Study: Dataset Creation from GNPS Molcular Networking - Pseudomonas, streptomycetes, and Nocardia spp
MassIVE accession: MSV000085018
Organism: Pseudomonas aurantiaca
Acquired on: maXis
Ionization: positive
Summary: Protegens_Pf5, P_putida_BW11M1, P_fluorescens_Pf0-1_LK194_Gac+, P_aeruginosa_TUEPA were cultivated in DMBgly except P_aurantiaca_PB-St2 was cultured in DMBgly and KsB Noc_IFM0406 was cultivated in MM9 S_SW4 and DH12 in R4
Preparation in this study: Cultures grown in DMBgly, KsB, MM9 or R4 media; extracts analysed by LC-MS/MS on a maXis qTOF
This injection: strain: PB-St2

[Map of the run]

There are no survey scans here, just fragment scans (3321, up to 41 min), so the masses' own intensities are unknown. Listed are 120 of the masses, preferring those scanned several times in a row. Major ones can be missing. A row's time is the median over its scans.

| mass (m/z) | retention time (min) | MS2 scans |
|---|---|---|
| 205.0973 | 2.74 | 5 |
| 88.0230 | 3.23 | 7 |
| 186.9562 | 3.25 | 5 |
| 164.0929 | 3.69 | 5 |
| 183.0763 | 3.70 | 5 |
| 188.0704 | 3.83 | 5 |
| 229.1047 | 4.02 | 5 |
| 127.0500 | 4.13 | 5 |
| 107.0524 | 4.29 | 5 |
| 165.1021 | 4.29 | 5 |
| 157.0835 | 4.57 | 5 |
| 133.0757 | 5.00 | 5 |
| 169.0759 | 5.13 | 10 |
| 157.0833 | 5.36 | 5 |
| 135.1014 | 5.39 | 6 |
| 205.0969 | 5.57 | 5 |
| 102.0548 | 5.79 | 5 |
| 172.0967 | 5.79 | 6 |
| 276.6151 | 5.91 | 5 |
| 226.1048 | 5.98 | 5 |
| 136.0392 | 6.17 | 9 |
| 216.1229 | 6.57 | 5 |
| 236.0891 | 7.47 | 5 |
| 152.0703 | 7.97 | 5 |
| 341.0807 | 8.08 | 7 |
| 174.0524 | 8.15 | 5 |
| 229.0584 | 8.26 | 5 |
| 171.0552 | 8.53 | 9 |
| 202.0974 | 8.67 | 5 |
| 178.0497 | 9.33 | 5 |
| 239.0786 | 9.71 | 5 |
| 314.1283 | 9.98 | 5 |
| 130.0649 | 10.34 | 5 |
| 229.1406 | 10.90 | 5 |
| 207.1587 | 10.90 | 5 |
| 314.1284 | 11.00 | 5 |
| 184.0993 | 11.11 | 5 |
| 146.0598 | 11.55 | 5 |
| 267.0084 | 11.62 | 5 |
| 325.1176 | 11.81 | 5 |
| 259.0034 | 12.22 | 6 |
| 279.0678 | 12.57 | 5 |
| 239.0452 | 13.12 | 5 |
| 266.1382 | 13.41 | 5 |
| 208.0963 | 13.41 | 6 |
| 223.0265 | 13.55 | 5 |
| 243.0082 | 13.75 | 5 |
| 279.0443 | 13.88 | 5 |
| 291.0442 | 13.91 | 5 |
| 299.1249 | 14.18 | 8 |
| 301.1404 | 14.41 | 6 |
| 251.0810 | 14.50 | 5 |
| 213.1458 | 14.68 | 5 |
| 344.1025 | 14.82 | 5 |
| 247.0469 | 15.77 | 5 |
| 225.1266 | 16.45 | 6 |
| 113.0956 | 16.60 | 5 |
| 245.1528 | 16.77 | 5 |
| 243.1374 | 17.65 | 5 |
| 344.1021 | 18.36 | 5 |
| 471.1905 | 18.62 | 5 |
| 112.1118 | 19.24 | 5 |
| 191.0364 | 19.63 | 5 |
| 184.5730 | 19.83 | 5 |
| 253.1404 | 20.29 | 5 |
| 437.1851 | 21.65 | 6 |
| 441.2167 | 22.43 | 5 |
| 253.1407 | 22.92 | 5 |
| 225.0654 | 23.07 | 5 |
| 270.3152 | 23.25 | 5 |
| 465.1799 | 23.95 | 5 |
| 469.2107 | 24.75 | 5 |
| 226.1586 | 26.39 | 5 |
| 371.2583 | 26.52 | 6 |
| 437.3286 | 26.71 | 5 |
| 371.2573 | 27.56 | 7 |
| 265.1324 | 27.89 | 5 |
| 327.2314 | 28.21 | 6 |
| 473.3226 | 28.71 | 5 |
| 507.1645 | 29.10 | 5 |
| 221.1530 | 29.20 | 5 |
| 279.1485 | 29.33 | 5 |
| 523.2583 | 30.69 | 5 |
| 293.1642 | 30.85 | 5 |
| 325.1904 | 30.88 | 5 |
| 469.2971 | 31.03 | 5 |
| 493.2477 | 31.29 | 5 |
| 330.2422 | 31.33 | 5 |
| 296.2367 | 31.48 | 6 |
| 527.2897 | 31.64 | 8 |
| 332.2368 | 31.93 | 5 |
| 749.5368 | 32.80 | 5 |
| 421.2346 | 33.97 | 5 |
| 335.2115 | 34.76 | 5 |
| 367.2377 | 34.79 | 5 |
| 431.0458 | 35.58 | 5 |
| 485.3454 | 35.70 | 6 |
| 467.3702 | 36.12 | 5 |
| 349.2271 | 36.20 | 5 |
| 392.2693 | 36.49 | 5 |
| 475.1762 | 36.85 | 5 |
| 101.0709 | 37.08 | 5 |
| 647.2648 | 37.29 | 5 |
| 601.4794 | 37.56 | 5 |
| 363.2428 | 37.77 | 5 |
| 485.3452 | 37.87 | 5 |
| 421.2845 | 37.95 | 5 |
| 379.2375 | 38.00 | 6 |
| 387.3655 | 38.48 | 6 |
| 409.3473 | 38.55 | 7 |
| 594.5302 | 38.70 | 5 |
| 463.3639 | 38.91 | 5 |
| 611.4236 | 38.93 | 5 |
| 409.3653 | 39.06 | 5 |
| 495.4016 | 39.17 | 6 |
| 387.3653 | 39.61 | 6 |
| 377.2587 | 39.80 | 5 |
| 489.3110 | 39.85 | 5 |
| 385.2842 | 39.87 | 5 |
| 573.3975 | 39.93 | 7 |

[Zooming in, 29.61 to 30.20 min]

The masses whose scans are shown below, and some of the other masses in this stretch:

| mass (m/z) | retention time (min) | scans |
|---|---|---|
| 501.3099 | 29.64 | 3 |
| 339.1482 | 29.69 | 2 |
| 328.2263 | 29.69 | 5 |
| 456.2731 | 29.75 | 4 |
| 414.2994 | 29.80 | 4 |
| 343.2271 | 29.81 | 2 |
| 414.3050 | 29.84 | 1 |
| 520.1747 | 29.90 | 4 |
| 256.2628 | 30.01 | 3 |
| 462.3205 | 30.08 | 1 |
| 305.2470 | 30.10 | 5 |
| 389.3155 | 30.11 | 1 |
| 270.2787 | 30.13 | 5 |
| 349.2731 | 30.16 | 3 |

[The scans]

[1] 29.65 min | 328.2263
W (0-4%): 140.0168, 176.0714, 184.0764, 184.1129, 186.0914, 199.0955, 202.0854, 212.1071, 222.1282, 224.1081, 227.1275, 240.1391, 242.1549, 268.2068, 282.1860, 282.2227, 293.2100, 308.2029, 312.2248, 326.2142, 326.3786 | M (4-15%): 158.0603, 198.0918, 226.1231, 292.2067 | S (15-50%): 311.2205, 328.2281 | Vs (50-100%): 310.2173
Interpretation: C21H30NO2+; most likely C21H29NO2 as [M+H]+. No structure assigned. Estimated probability 0.87.
Annotated peaks:
- 158.0603 = C10H8NO+ (loss of C11H22O)
- 198.0918 = C13H12NO+ (loss of C8H18O)
- 226.1231 = C15H16NO+ (loss of C6H14O)
- 292.2067 = C21H26N+ (loss of 2 H2O)
- 310.2173 = C21H28NO+ (loss of H2O)
- 328.2281 = precursor

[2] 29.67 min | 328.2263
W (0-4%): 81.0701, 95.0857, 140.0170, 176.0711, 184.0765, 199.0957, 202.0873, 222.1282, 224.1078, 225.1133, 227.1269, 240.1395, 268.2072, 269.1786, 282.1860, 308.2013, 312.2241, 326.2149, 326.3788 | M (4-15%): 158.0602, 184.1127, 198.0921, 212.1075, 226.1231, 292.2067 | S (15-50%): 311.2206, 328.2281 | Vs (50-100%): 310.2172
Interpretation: C21H30NO2+; most likely C21H29NO2 as [M+H]+. No structure assigned. Estimated probability 0.87.
Annotated peaks:
- 158.0602 = C10H8NO+ (loss of C11H22O)
- 184.1127 = C13H14N+ (loss of C8H16O2)
- 198.0921 = C13H12NO+ (loss of C8H18O)
- 212.1075 = C14H14NO+ (loss of C7H16O)
- 226.1231 = C15H16NO+ (loss of C6H14O)
- 292.2067 = C21H26N+ (loss of 2 H2O)
- 310.2172 = C21H28NO+ (loss of H2O)
- 328.2281 = precursor

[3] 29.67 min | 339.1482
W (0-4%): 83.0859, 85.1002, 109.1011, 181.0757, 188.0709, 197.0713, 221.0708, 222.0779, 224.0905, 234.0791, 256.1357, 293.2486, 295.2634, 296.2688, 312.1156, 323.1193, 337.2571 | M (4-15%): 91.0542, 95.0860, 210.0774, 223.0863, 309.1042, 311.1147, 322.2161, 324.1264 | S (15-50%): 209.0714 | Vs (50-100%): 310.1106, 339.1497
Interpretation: Ranked ion formulas (unconfirmed): C23H19N2O+, score 0.39; C19H25NaO2P+, score 0.10. Fragments with one fitting formula: 109.1011 C8H13+, 95.0860 C7H11+, 91.0542 C7H7+.

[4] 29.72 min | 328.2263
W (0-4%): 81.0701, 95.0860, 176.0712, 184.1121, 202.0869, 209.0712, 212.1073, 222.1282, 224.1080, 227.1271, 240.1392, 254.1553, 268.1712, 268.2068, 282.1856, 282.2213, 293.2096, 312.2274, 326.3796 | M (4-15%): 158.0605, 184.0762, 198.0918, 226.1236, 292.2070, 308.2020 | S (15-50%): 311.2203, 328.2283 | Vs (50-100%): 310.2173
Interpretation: C21H30NO2+; most likely C21H29NO2 as [M+H]+. No structure assigned. Estimated probability 0.87.
Annotated peaks:
- 158.0605 = C10H8NO+ (loss of C11H22O)
- 184.0762 = C12H10NO+ (loss of C9H20O)
- 198.0918 = C13H12NO+ (loss of C8H18O)
- 226.1236 = C15H16NO+ (loss of C6H14O)
- 292.2070 = C21H26N+ (loss of 2 H2O)
- 310.2173 = C21H28NO+ (loss of H2O)
- 328.2283 = precursor

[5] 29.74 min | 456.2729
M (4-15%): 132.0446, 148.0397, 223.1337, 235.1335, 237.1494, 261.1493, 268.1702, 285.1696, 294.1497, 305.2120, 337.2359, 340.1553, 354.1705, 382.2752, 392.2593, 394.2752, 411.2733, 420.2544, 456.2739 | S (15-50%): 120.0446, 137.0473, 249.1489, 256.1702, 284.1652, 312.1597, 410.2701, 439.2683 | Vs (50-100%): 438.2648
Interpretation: Composition C27H38NO5+; not identified further. Estimated probability 1.00. Likely class: Benzene and substituted derivatives.
Annotated peaks:
- 120.0446 = C7H6NO+
- 132.0446 = C8H6NO+
- 137.0473 = C7H7NO2+•
- 148.0397 = C8H6NO2+
- 223.1337 = C13H19O3+
- 235.1335 = C14H19O3+
- 237.1494 = C14H21O3+
- 249.1489 = C15H21O3+
- 256.1702 = C17H22NO+
- 261.1493 = C16H21O3+ (loss of C11H17NO2)
- 268.1702 = C18H22NO+ (loss of C9H16O4)
- 284.1652 = C18H22NO2+ (loss of C9H16O3)
- 294.1497 = C19H20NO2+ (loss of C8H18O3)
- 305.2120 = C19H29O3+ (loss of C8H9NO2)
- 312.1597 = C19H22NO3+ (loss of C8H16O2)
- 337.2359 = C20H33O4+ (loss of C7H5NO)
- 340.1553 = C20H22NO4+ (loss of C7H16O)
- 354.1705 = C21H24NO4+ (loss of C6H14O)
- 382.2752 = C25H36NO2+ (loss of C2H2O3)
- 392.2593 = C26H34NO2+ (loss of CH2O2 + H2O)
- 394.2752 = C26H36NO2+ (loss of CH2O3)
- 410.2701 = C26H36NO3+ (loss of CH2O2)
- 420.2544 = C27H34NO3+ (loss of 2 H2O)
- 438.2648 = C27H36NO4+ (loss of H2O)
- 456.2739 = precursor

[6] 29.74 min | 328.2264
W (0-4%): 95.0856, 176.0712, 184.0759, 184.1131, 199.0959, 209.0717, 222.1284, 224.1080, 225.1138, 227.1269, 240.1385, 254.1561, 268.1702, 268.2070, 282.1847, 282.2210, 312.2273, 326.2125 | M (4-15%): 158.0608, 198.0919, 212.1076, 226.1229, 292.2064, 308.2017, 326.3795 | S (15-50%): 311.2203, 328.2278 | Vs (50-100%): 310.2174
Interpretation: C21H30NO2+; most likely C21H29NO2 as [M+H]+. No structure assigned. Estimated probability 0.87.
Annotated peaks:
- 158.0608 = C10H8NO+ (loss of C11H22O)
- 198.0919 = C13H12NO+ (loss of C8H18O)
- 212.1076 = C14H14NO+ (loss of C7H16O)
- 226.1229 = C15H16NO+ (loss of C6H14O)
- 292.2064 = C21H26N+ (loss of 2 H2O)
- 310.2174 = C21H28NO+ (loss of H2O)
- 328.2278 = precursor

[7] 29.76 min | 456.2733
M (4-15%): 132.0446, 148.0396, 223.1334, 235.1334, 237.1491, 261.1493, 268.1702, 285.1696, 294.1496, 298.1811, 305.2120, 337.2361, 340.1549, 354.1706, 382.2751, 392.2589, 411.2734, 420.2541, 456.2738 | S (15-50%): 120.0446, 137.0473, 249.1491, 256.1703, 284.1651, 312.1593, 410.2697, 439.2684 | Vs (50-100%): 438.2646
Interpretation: Composition C27H38NO5+; not identified further. Estimated probability 1.00.
Annotated peaks:
- 120.0446 = C7H6NO+
- 132.0446 = C8H6NO+
- 137.0473 = C7H7NO2+•
- 148.0396 = C8H6NO2+
- 223.1334 = C13H19O3+
- 235.1334 = C14H19O3+
- 237.1491 = C14H21O3+
- 249.1491 = C15H21O3+
- 256.1703 = C17H22NO+
- 261.1493 = C16H21O3+ (loss of C11H17NO2)
- 268.1702 = C18H22NO+ (loss of C9H16O4)
- 284.1651 = C18H22NO2+ (loss of C9H16O3)
- 294.1496 = C19H20NO2+ (loss of C8H18O3)
- 298.1811 = C19H24NO2+ (loss of C8H14O3)
- 305.2120 = C19H29O3+ (loss of C8H9NO2)
- 312.1593 = C19H22NO3+ (loss of C8H16O2)
- 337.2361 = C20H33O4+ (loss of C7H5NO)
- 340.1549 = C20H22NO4+ (loss of C7H16O)
- 354.1706 = C21H24NO4+ (loss of C6H14O)
- 382.2751 = C25H36NO2+ (loss of C2H2O3)
- 392.2589 = C26H34NO2+ (loss of CH2O2 + H2O)
- 410.2697 = C26H36NO3+ (loss of CH2O2)
- 420.2541 = C27H34NO3+ (loss of 2 H2O)
- 438.2646 = C27H36NO4+ (loss of H2O)
- 456.2738 = precursor

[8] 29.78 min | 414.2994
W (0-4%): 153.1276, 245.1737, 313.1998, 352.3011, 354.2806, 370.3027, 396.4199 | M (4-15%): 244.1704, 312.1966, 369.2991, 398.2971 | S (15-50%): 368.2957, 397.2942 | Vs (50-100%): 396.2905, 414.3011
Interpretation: Composition C26H40NO3+; not identified further. Estimated probability 0.99.
Annotated peaks:
- 244.1704 = C16H22NO+ (loss of C10H18O2)
- 312.1966 = C20H26NO2+ (loss of C6H14O)
- 368.2957 = C25H38NO+ (loss of CH2O2)
- 396.2905 = C26H38NO2+ (loss of H2O)
- 414.3011 = precursor

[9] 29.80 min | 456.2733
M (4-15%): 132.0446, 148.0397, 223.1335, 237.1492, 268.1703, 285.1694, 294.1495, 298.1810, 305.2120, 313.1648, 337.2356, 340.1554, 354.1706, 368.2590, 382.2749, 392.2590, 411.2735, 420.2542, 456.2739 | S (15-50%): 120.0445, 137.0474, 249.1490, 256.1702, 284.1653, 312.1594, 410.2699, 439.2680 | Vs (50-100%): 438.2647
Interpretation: Composition C27H38NO5+; not identified further. Estimated probability 1.00.
Annotated peaks:
- 120.0445 = C7H6NO+
- 132.0446 = C8H6NO+
- 137.0474 = C7H7NO2+•
- 148.0397 = C8H6NO2+
- 223.1335 = C13H19O3+
- 237.1492 = C14H21O3+
- 249.1490 = C15H21O3+
- 256.1702 = C17H22NO+
- 268.1703 = C18H22NO+ (loss of C9H16O4)
- 284.1653 = C18H22NO2+ (loss of C9H16O3)
- 294.1495 = C19H20NO2+ (loss of C8H18O3)
- 298.1810 = C19H24NO2+ (loss of C8H14O3)
- 305.2120 = C19H29O3+ (loss of C8H9NO2)
- 312.1594 = C19H22NO3+ (loss of C8H16O2)
- 340.1554 = C20H22NO4+ (loss of C7H16O)
- 354.1706 = C21H24NO4+ (loss of C6H14O)
- 368.2590 = C24H34NO2+ (loss of C3H4O3)
- 382.2749 = C25H36NO2+ (loss of C2H2O3)
- 392.2590 = C26H34NO2+ (loss of CH2O2 + H2O)
- 410.2699 = C26H36NO3+ (loss of CH2O2)
- 420.2542 = C27H34NO3+ (loss of 2 H2O)
- 438.2647 = C27H36NO4+ (loss of H2O)
- 456.2739 = precursor

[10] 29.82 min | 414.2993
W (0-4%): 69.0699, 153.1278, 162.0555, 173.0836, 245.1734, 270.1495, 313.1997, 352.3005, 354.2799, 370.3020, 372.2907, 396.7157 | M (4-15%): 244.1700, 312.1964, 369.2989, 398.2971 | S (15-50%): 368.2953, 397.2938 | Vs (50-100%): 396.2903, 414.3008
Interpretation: C26H40NO3+; most likely C26H39NO3 as [M+H]+. No structure assigned. Estimated probability 0.81.
Annotated peaks:
- 244.1700 = C16H22NO+ (loss of C10H18O2)
- 312.1964 = C20H26NO2+ (loss of C6H14O)
- 368.2953 = C25H38NO+ (loss of CH2O2)
- 396.2903 = C26H38NO2+ (loss of H2O)
- 414.3008 = precursor

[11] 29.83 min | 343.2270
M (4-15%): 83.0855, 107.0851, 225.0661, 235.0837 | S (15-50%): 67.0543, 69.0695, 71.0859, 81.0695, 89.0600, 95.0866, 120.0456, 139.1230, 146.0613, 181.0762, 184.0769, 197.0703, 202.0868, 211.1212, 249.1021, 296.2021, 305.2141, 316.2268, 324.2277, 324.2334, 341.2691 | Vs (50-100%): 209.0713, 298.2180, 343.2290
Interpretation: Fragments with one fitting formula: 139.1230 C8H15N2+, 107.0851 C8H11+, 95.0866 C7H11+, 89.0600 C4H9O2+, 83.0855 C6H11+, 81.0695 C6H9+, 71.0859 C5H11+, 69.0695 C5H9+, 67.0543 C5H7+.

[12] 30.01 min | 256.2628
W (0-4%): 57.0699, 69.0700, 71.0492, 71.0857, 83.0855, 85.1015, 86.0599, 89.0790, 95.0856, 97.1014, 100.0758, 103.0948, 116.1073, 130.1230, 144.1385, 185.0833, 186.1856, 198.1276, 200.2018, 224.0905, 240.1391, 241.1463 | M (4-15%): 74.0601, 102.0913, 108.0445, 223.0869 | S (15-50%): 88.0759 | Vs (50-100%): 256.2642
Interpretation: Likely Palmitamide, CCCCCCCCCCCCCCCC(N)=O or a close isomer (C16H33NO, [M+H]+). Estimated probability 0.84.
Annotated peaks:
- 57.0699 = C4H9+ (loss of C12H25NO)
- 69.0700 = C5H9+ (loss of C11H25NO)
- 71.0492 = C4H7O+ (loss of C12H27N)
- 71.0857 = C5H11+ (loss of C11H23NO)
- 74.0601 = C3H8NO+ (loss of C13H26)
- 83.0855 = C6H11+ (loss of C10H23NO)
- 85.1015 = C6H13+ (loss of C10H21NO)
- 86.0599 = C4H8NO+ (loss of C12H26)
- 88.0759 = C4H10NO+ (loss of C12H24)
- 95.0856 = C7H11+
- 97.1014 = C7H13+ (loss of C9H21NO)
- 100.0758 = C5H10NO+ (loss of C11H24)
- 102.0913 = C5H12NO+ (loss of C11H22)
- 116.1073 = C6H14NO+ (loss of C10H20)
- 130.1230 = C7H16NO+ (loss of C9H18)
- 144.1385 = C8H18NO+ (loss of C8H16)
- 186.1856 = C11H24NO+ (loss of C5H10)
- 200.2018 = C12H26NO+ (loss of C4H8)
- 256.2642 = precursor

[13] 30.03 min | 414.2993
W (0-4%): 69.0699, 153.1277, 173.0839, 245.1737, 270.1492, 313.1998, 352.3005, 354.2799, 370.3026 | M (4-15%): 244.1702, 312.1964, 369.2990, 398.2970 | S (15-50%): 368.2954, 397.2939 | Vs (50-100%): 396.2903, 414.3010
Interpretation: Composition C26H40NO3+; not identified further. Estimated probability 0.99.
Annotated peaks:
- 244.1702 = C16H22NO+ (loss of C10H18O2)
- 312.1964 = C20H26NO2+ (loss of C6H14O)
- 368.2954 = C25H38NO+ (loss of CH2O2)
- 396.2903 = C26H38NO2+ (loss of H2O)
- 414.3010 = precursor

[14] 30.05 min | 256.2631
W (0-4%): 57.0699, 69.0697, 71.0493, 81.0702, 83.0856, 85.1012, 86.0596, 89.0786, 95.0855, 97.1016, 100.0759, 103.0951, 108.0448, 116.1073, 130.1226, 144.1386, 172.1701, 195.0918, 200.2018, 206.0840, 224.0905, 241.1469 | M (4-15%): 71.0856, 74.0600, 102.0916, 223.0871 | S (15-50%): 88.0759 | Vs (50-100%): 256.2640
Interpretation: C16H33NO, seen as [M+H]+. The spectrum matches Palmitamide, CCCCCCCCCCCCCCCC(N)=O (MSI level 2). In shorthand, FA 16:0 amide. Branching and double-bond position are not determined by this spectrum.
Annotated peaks:
- 57.0699 = C4H9+ (loss of C12H25NO)
- 69.0697 = C5H9+ (loss of C11H25NO)
- 71.0493 = C4H7O+ (loss of C12H27N)
- 71.0856 = C5H11+ (loss of C11H23NO)
- 74.0600 = C3H8NO+ (loss of C13H26)
- 81.0702 = C6H9+
- 83.0856 = C6H11+ (loss of C10H23NO)
- 85.1012 = C6H13+ (loss of C10H21NO)
- 86.0596 = C4H8NO+ (loss of C12H26)
- 88.0759 = C4H10NO+ (loss of C12H24)
- 97.1016 = C7H13+ (loss of C9H21NO)
- 100.0759 = C5H10NO+ (loss of C11H24)
- 102.0916 = C5H12NO+ (loss of C11H22)
- 116.1073 = C6H14NO+ (loss of C10H20)
- 130.1226 = C7H16NO+ (loss of C9H18)
- 144.1386 = C8H18NO+ (loss of C8H16)
- 172.1701 = C10H22NO+ (loss of C6H12)
- 256.2640 = precursor

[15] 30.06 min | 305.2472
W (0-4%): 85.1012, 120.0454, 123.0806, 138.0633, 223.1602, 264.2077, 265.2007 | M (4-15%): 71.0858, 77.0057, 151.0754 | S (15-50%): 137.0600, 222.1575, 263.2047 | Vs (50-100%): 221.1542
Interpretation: Composition C20H33O2+; not identified further. Estimated probability 0.98.
Annotated peaks:
- 71.0858 = C5H11+
- 137.0600 = C8H9O2+ (loss of C12H24)
- 151.0754 = C9H11O2+ (loss of C11H22)
- 221.1542 = C14H21O2+ (loss of C6H12)

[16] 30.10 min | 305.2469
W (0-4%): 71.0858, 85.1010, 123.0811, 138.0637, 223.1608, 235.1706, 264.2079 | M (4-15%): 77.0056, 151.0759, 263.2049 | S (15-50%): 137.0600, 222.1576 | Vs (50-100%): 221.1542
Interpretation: Composition C20H33O2+; not identified further. Estimated probability 0.98.
Annotated peaks:
- 137.0600 = C8H9O2+ (loss of C12H24)
- 151.0759 = C9H11O2+ (loss of C11H22)
- 221.1542 = C14H21O2+ (loss of C6H12)

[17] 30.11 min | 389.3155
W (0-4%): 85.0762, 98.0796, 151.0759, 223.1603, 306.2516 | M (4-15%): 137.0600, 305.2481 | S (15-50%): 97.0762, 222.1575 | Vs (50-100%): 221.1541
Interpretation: Ranked ion formulas (unconfirmed): C24H41N2O2+, score 0.70. If right, neutral C24H40N2O2, [M+H]+. Under C24H41N2O2+: assigned ions: 305.2481 C20H33O2+, 221.1541 C14H21O2+, 137.0600 C8H9O2+, 97.0762 C5H9N2+.

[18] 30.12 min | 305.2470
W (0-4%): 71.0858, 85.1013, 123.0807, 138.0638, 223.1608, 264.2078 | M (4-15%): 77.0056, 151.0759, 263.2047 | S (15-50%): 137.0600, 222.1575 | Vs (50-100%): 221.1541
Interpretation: Composition C20H33O2+; not identified further. Estimated probability 0.98.
Annotated peaks:
- 137.0600 = C8H9O2+ (loss of C12H24)
- 151.0759 = C9H11O2+ (loss of C11H22)
- 221.1541 = C14H21O2+ (loss of C6H12)

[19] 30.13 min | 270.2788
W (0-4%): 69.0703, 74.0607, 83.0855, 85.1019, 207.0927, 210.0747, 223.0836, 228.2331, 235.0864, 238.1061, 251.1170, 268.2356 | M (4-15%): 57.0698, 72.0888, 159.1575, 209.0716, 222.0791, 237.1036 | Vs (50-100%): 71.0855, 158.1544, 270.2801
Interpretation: C17H36NO+; most likely C17H35NO as [M+H]+. No structure assigned. Estimated probability 0.93.
Candidates for C17H35NO [M+H]+, with the chance of each:
- N,N-bis(2-ethylhexyl)formamide, CCCCC(CC)CN(C=O)CC(CC)CCCC: 0.17
- N,N-dioctylformamide, CCCCCCCCN(C=O)CCCCCCCC: 0.06
- N-octylnonanamide, CCCCCCCCNC(=O)CCCCCCCC: 0.04
- something else: 0.73
Annotated peaks:
- 57.0698 = C4H9+
- 71.0855 = C5H11+ (loss of C12H25NO)
- 158.1544 = C9H20NO+ (loss of C8H16)
- 270.2801 = precursor

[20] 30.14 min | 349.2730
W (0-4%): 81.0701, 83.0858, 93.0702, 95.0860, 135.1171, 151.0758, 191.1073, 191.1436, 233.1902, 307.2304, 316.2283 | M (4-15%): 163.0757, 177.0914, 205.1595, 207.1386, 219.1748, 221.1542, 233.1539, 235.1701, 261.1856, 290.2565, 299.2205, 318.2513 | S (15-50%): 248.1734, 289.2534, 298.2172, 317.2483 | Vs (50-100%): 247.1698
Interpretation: Tentative composition C22H37O3+. Estimated probability 0.79.
Annotated peaks:
- 163.0757 = C10H11O2+ (loss of C12H26O)
- 177.0914 = C11H13O2+ (loss of C11H24O)
- 205.1595 = C14H21O+ (loss of C8H16O2)
- 207.1386 = C13H19O2+ (loss of C9H18O)
- 219.1748 = C15H23O+ (loss of C7H14O2)
- 221.1542 = C14H21O2+ (loss of C8H16O)
- 233.1539 = C15H21O2+ (loss of C7H16O)
- 235.1701 = C15H23O2+ (loss of C7H14O)
- 247.1698 = C16H23O2+ (loss of C6H14O)
- 261.1856 = C17H25O2+ (loss of C5H12O)
- 289.2534 = C20H33O+ (loss of C2H4O2)
- 317.2483 = C21H33O2+ (loss of CH4O)

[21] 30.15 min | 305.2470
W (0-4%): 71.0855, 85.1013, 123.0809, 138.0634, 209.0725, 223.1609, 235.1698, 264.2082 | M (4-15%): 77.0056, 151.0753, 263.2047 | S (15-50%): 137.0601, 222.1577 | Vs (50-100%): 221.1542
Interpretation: Composition C20H33O2+; not identified further. Estimated probability 0.98.
Annotated peaks:
- 137.0601 = C8H9O2+ (loss of C12H24)
- 151.0753 = C9H11O2+ (loss of C11H22)
- 221.1542 = C14H21O2+ (loss of C6H12)

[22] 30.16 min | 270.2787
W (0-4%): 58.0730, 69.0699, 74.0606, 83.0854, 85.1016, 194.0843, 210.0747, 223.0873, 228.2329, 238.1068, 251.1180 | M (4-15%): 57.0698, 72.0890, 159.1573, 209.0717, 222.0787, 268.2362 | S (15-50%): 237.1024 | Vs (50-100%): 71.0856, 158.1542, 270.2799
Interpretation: C17H36NO+; most likely C17H35NO as [M+H]+. No structure assigned. Estimated probability 0.93.
Candidates for C17H35NO [M+H]+, with the chance of each:
- N,N-bis(2-ethylhexyl)formamide, CCCCC(CC)CN(C=O)CC(CC)CCCC: 0.17
- N,N-dioctylformamide, CCCCCCCCN(C=O)CCCCCCCC: 0.06
- N-octylnonanamide, CCCCCCCCNC(=O)CCCCCCCC: 0.04
- something else: 0.73
Annotated peaks:
- 57.0698 = C4H9+
- 71.0856 = C5H11+ (loss of C12H25NO)
- 158.1542 = C9H20NO+ (loss of C8H16)
- 270.2799 = precursor

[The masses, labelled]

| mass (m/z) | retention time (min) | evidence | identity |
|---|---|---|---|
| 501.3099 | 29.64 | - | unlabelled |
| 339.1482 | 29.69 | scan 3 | unlabelled |
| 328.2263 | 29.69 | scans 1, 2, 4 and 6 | probably C21H29NO2 [M+H]+ |
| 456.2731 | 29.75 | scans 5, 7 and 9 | C27H38NO5+ |
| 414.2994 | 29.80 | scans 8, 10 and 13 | probably C26H39NO3 [M+H]+ |
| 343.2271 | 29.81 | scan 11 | unlabelled |
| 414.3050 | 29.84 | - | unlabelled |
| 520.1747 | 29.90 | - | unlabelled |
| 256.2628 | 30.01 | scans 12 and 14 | likely Palmitamide or an isomer, C16H33NO [M+H]+, usually a lab contaminant |
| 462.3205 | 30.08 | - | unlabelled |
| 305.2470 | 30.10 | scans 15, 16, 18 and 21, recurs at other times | C20H33O2+ (perhaps background, or a peak's tail) |
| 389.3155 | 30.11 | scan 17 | unlabelled |
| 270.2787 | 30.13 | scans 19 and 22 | probably C17H35NO [M+H]+ |
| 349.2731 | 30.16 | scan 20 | tentatively C22H37O3+ |